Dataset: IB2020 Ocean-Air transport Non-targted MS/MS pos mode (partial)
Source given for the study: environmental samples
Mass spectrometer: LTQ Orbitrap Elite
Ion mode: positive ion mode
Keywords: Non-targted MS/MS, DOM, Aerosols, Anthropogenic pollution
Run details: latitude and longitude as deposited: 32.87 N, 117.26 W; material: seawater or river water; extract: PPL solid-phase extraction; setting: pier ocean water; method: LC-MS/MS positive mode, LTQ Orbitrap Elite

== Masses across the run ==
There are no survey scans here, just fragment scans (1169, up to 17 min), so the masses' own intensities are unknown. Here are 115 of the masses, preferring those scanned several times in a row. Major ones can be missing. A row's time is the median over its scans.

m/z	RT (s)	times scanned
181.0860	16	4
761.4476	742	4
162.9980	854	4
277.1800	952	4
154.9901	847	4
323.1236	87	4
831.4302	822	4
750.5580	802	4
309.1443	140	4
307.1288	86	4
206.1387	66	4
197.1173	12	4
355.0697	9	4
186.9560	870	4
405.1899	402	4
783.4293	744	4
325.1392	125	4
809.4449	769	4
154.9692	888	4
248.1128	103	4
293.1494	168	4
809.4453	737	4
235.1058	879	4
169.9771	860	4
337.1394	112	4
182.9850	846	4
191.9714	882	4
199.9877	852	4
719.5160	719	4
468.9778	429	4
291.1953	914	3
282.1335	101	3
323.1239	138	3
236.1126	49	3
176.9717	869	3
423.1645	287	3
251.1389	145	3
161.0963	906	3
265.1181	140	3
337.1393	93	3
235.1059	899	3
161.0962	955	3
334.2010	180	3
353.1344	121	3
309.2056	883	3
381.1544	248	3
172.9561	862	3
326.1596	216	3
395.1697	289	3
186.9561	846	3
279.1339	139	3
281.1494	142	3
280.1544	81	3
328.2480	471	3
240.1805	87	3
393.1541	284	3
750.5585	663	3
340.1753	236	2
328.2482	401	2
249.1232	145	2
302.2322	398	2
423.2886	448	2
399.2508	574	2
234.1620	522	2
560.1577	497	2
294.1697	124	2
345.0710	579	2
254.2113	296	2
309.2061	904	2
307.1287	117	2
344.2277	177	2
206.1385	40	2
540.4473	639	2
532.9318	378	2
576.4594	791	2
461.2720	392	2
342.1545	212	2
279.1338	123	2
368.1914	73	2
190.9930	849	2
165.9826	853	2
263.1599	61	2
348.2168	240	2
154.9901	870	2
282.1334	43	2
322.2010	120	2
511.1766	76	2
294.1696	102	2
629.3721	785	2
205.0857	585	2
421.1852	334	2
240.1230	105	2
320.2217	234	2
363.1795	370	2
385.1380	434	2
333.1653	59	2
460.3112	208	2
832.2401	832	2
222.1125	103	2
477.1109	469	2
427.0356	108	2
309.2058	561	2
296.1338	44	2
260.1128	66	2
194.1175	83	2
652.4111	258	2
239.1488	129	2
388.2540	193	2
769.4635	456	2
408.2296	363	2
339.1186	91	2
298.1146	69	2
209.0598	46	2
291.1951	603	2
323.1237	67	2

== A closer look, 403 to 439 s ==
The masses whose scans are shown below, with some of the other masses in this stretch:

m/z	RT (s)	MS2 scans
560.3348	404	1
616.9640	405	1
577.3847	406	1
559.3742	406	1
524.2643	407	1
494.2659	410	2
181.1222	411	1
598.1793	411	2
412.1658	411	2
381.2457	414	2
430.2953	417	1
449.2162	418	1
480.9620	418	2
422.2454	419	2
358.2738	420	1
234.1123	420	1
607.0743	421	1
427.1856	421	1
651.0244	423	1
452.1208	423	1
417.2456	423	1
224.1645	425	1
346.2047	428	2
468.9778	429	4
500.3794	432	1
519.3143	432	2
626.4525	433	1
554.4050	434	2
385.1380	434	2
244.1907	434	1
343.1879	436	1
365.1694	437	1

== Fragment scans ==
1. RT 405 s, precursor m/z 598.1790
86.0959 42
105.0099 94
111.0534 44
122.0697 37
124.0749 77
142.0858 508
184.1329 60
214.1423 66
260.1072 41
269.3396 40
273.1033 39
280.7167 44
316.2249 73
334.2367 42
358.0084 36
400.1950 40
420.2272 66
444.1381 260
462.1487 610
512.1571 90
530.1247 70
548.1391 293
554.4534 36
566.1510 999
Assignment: Losses from the precursor: CH4O to 566.1510. Fragments with one fitting formula: 142.0858 C7H12NO2+, 124.0749 C7H10NO+. Formula candidates: C27H33KN3O10+, score 0.10. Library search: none.

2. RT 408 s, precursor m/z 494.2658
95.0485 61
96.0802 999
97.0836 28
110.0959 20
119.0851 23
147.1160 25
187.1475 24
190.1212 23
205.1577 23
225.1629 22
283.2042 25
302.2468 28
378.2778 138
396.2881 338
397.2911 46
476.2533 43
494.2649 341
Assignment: Losses from the precursor: H3PO4 to 396.2881. Fragments with one fitting formula: 96.0802 C6H10N+, 95.0485 C6H7O+. Formula: undetermined. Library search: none.

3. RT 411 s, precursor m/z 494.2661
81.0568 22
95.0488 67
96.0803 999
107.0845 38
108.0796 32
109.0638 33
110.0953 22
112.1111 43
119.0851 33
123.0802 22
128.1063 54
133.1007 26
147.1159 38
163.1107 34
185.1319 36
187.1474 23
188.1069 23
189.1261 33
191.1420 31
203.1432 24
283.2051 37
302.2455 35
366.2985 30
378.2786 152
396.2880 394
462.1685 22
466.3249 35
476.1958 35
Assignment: Losses from the precursor: H3PO4 to 396.2880. Fragments with one fitting formula: 128.1063 C7H14NO+, 96.0803 C6H10N+, 95.0488 C6H7O+. Formula: undetermined. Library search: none.

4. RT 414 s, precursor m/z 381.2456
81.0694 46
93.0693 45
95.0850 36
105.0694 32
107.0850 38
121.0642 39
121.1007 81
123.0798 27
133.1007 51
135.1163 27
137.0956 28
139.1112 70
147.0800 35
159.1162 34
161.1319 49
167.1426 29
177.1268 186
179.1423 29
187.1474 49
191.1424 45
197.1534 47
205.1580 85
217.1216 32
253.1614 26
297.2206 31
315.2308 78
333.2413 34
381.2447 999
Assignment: Losses from the precursor: CH4S to 333.2413. Formula candidates: C22H37O3S+, score 0.58. Assuming C22H37O3S+: fragment formulas: 333.2413 C21H33O3+, 315.2308 C21H31O2+, 297.2206 C21H29O+, 253.1614 C15H25OS+, 217.1216 C14H17O2+, 205.1580 C14H21O+, 197.1534 C12H21O2+, 191.1424 C13H19O+, 187.1474 C14H19+, 179.1423 C12H19O+, 177.1268 C12H17O+, 167.1426 C11H19O+, 161.1319 C12H17+, 159.1162 C12H15+, 147.0800 C10H11O+, 139.1112 C9H15O+, 137.0956 C9H13O+, 135.1163 C10H15+, 133.1007 C10H13+, 123.0798 C8H11O+, 121.1007 C9H13+, 121.0642 C8H9O+, 107.0850 C8H11+, 105.0694 C8H9+, 95.0850 C7H11+, 93.0693 C7H9+, 81.0694 C6H9+. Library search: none.

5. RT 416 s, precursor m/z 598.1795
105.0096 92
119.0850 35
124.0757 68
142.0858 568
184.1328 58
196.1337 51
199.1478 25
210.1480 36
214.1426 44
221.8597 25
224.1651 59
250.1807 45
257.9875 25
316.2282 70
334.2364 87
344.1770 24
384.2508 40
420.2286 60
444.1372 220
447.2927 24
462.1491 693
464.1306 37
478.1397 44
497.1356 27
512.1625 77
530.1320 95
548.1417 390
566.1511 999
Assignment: Losses from the precursor: CH4O to 566.1511. Fragments with one fitting formula: 142.0858 C7H12NO2+. Formula: undetermined. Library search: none.

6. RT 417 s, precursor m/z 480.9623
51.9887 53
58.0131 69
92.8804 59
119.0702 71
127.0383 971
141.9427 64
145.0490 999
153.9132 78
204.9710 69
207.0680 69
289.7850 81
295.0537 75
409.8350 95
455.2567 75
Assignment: Fragments with one fitting formula: 145.0490 C6H9O4+, 127.0383 C6H7O3+, 119.0702 C5H11O3+. Formula: undetermined. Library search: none.

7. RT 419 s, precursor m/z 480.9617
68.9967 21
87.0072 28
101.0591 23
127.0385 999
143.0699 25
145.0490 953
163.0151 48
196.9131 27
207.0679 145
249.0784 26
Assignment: Fragments with one fitting formula: 145.0490 C6H9O4+, 127.0385 C6H7O3+. Formula: undetermined. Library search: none.

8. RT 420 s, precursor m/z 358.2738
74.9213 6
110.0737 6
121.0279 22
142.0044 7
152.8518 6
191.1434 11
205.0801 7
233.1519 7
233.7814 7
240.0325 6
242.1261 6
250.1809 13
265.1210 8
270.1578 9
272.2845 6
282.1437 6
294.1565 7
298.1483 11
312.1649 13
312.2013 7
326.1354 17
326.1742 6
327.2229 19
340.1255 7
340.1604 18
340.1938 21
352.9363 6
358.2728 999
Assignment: Best ion formula, uncertain: C23H36NO2+.

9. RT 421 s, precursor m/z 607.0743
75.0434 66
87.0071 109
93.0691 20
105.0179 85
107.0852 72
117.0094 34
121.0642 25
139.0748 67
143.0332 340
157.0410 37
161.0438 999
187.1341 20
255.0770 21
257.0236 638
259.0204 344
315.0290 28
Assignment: Fragments with one fitting formula: 161.0438 C6H9O5+, 143.0332 C6H7O4+, 139.0748 C8H11O2+, 107.0852 C8H11+, 105.0179 C3H5O4+, 87.0071 C3H3O3+, 75.0434 C3H7O2+. Formula: undetermined. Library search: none.

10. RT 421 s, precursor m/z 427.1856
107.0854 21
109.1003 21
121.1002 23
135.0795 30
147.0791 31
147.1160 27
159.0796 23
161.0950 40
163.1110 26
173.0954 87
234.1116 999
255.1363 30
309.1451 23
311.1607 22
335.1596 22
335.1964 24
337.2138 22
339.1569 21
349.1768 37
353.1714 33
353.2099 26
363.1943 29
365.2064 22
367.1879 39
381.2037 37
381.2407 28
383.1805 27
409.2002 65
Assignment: Best ion formula, uncertain: C23H27N2O6+.
Peaks: m/z 234.1116 C13H16NO3+ (C10H11NO3 lost) | m/z 173.0954 C12H13O+ | m/z 161.0950 C11H13O+

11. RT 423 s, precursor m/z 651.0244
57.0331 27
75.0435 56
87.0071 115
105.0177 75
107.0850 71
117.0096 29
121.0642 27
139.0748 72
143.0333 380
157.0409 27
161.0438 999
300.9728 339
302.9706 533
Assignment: Fragments with one fitting formula: 161.0438 C6H9O5+, 143.0333 C6H7O4+, 139.0748 C8H11O2+, 107.0850 C8H11+, 105.0177 C3H5O4+, 87.0071 C3H3O3+, 75.0435 C3H7O2+. Formula: undetermined. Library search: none.

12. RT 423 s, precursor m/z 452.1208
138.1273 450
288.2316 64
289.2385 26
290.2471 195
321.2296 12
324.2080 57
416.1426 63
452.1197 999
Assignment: Losses from the precursor: HCl to 416.1426. Fragments with one fitting formula: 138.1273 C9H16N+. Formula: undetermined. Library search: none.

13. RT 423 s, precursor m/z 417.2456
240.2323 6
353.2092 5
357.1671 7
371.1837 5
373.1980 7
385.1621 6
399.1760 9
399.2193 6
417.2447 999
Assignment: Ion formula C19H38NaO8+; adduct and structure open. This scan alone may not settle the call.

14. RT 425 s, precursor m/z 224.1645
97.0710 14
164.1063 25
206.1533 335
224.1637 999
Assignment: Likely formula C13H21NO2 ([M+H]+, ion C13H22NO2+).
Peaks: m/z 224.1637 precursor | m/z 206.1533 C13H20NO+ (H2O lost) | m/z 164.1063 C10H14NO+ (C3H8O lost)

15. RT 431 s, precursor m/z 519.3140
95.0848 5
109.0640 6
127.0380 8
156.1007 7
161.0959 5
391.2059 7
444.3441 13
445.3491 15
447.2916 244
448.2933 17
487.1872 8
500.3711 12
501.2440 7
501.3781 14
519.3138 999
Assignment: [M+Na]+ of C24H48O10; best candidate, uncertain: CCCCCCCOCCOCCOCCOCCOCCOCCOCCOCCC(=O)O.
Candidates for C24H48O10 [M+Na]+, with the chance of each: CCCCCCCOCCOCCOCCOCCOCCOCCOCCOCCC(=O)O 67% | CC(O)COC(C)COC(C)COC(C)COC(C)COC(C)COC(C)COCCC(=O)O 5% | other 28%
Peaks: m/z 519.3138 precursor | m/z 447.2916 C21H44NaO8+ (C3H4O2 lost)

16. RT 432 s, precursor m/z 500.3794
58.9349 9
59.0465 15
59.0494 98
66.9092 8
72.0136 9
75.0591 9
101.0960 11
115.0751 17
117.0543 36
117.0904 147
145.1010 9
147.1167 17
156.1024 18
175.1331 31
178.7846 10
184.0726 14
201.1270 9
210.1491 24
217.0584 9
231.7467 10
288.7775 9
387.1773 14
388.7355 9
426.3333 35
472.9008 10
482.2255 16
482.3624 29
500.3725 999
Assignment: Fragments with one fitting formula: 147.1167 C11H15+, 145.1010 C11H13+, 117.0904 C6H13O2+, 117.0543 C5H9O3+, 115.0751 C6H11O2+, 101.0960 C6H13O+. Formula: undetermined. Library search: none.

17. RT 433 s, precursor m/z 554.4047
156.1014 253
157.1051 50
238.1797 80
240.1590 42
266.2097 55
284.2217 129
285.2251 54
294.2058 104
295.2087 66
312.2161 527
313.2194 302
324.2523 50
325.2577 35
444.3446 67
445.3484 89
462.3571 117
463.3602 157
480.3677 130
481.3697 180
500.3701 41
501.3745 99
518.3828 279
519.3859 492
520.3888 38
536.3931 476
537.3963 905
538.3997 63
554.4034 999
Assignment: Likely formula C31H55NO7 ([M+H]+, ion C31H56NO7+).
Peaks: m/z 554.4034 precursor | m/z 536.3931 C31H54NO6+ (H2O lost) | m/z 518.3828 C31H52NO5+ (2 H2O lost) | m/z 500.3701 C31H50NO4+ (3 H2O lost) | m/z 480.3677 C28H50NO5+ (C3H6O2 lost) | m/z 463.3602 C25H51O7+ (C6H5N lost) | m/z 462.3571 C28H48NO4+ (C3H8O3 lost) | m/z 444.3446 C28H46NO3+ | m/z 324.2523 C19H34NO3+ | m/z 312.2161 C17H30NO4+ | m/z 294.2058 C17H28NO3+ | m/z 284.2217 C16H30NO3+ | m/z 266.2097 C16H28NO2+ | m/z 240.1590 C13H22NO3+ | m/z 238.1797 C14H24NO2+ | m/z 156.1014 C8H14NO2+

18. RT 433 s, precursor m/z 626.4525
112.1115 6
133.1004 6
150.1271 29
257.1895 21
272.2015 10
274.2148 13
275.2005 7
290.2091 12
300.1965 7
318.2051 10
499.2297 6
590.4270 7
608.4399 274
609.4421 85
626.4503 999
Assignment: Best ion formula, uncertain: C37H60N3O5+.
Peaks: m/z 626.4503 precursor | m/z 608.4399 C37H58N3O4+ (H2O lost) | m/z 274.2148 C18H28NO+ | m/z 257.1895 C18H25O+ | m/z 150.1271 C10H16N+

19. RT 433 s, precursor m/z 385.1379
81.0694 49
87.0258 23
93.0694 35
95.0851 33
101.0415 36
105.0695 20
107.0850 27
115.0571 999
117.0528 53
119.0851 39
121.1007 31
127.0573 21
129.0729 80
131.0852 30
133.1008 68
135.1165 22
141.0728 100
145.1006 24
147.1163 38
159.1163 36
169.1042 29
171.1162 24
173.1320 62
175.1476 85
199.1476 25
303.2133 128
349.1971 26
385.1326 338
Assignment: Fragments with one fitting formula: 173.1320 C13H17+, 133.1008 C10H13+. Formula: undetermined. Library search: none.

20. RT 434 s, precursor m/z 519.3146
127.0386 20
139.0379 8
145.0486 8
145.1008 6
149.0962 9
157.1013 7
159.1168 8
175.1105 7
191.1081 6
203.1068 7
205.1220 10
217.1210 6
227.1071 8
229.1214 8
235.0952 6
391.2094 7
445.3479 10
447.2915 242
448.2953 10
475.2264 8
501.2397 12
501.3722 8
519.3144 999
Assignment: Likely formula C24H48O10 ([M+Na]+, ion C24H48NaO10+).
Candidates for C24H48O10 [M+Na]+, with the chance of each: CCCCCCCOCCOCCOCCOCCOCCOCCOCCOCCC(=O)O 49% | other 51%
Peaks: m/z 519.3144 precursor | m/z 447.2915 C21H44NaO8+ (C3H4O2 lost) | m/z 205.1220 C13H17O2+ | m/z 127.0386 C6H7O3+

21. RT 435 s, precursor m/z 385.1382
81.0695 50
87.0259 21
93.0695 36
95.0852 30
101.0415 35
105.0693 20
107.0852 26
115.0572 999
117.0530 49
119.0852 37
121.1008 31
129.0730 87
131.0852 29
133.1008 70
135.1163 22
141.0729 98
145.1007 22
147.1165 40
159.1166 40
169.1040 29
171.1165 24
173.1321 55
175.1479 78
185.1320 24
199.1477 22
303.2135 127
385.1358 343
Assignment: Fragments with one fitting formula: 173.1321 C13H17+, 133.1008 C10H13+. Formula candidates: C23H26ClOS+, score 0.10. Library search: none.

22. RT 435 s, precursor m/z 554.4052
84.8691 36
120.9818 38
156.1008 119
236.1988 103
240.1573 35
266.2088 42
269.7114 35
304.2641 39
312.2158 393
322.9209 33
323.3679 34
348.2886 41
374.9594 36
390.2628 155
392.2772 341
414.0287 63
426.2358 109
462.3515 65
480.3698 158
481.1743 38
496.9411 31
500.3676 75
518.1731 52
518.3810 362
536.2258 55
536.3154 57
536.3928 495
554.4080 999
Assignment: Best ion formula, uncertain: C31H56NO7+.
Peaks: m/z 554.4080 precursor | m/z 536.3928 C31H54NO6+ (H2O lost) | m/z 518.3810 C31H52NO5+ (2 H2O lost) | m/z 392.2772 C23H38NO4+ (C8H18O3 lost) | m/z 348.2886 C22H38NO2+ | m/z 312.2158 C17H30NO4+ | m/z 156.1008 C8H14NO2+

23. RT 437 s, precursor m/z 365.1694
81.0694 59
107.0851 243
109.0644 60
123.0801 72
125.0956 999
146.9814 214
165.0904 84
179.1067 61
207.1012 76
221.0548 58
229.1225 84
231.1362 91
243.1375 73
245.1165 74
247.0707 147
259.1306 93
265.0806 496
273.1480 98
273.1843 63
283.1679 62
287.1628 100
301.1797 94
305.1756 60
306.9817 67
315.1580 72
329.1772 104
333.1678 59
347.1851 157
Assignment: Best ion formula, uncertain: C14H31NaO7P+. This scan alone may not settle the call.
Candidates for C14H31O7P [M+Na]+, with the chance of each: bis(2-butoxyethyl) 2-hydroxyethyl phosphate, CCCCOCCOP(=O)(OCCO)OCCOCCCC 30% | other 70%
Peaks: m/z 265.0806 C8H19NaO6P+ (C6H12O lost) | m/z 221.0548 C6H15NaO5P+ (C8H16O2 lost) | m/z 207.1012 C12H15O3+ | m/z 179.1067 C11H15O2+ | m/z 165.0904 C10H13O2+ | m/z 146.9814 C2H5NaO4P+ | m/z 125.0956 C8H13O+ | m/z 123.0801 C8H11O+ | m/z 109.0644 C7H9O+ | m/z 107.0851 C8H11+ | m/z 81.0694 C6H9+

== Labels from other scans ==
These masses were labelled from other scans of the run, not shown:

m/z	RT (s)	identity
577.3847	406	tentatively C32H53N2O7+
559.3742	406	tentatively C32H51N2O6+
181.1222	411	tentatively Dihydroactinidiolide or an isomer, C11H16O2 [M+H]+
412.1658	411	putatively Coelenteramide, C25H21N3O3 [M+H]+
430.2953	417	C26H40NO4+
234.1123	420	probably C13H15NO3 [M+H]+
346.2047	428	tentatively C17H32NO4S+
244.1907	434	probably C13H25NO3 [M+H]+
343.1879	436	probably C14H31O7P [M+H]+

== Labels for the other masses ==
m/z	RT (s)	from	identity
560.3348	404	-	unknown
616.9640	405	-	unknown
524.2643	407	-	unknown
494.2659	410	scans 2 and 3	unknown
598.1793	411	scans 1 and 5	unknown
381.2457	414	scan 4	unknown
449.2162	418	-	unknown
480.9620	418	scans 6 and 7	unknown
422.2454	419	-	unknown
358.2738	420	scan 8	tentatively C23H36NO2+
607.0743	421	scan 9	unknown
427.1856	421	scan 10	tentatively C23H27N2O6+
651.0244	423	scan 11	unknown
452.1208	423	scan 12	unknown
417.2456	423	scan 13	probably C19H38NaO8+
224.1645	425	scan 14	probably C13H21NO2 [M+H]+
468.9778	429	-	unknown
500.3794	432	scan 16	unknown
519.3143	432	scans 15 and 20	tentatively CCCCCCCOCCOCCOCCOCCOCCOCCOCCOCCC(=O)O, C24H48O10 [M+Na]+, usually a lab contaminant
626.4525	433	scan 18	tentatively C37H60N3O5+
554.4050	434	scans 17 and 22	probably C31H55NO7 [M+H]+
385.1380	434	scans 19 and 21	unknown
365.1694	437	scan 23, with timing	probably [M+Na]+ of the molecule that gives 343.1879 (C14H31O7P)

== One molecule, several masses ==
- At 436 s, 2 masses probably come from one molecule, C14H31O7P: 343.1879 [M+H]+ and 365.1694 [M+Na]+.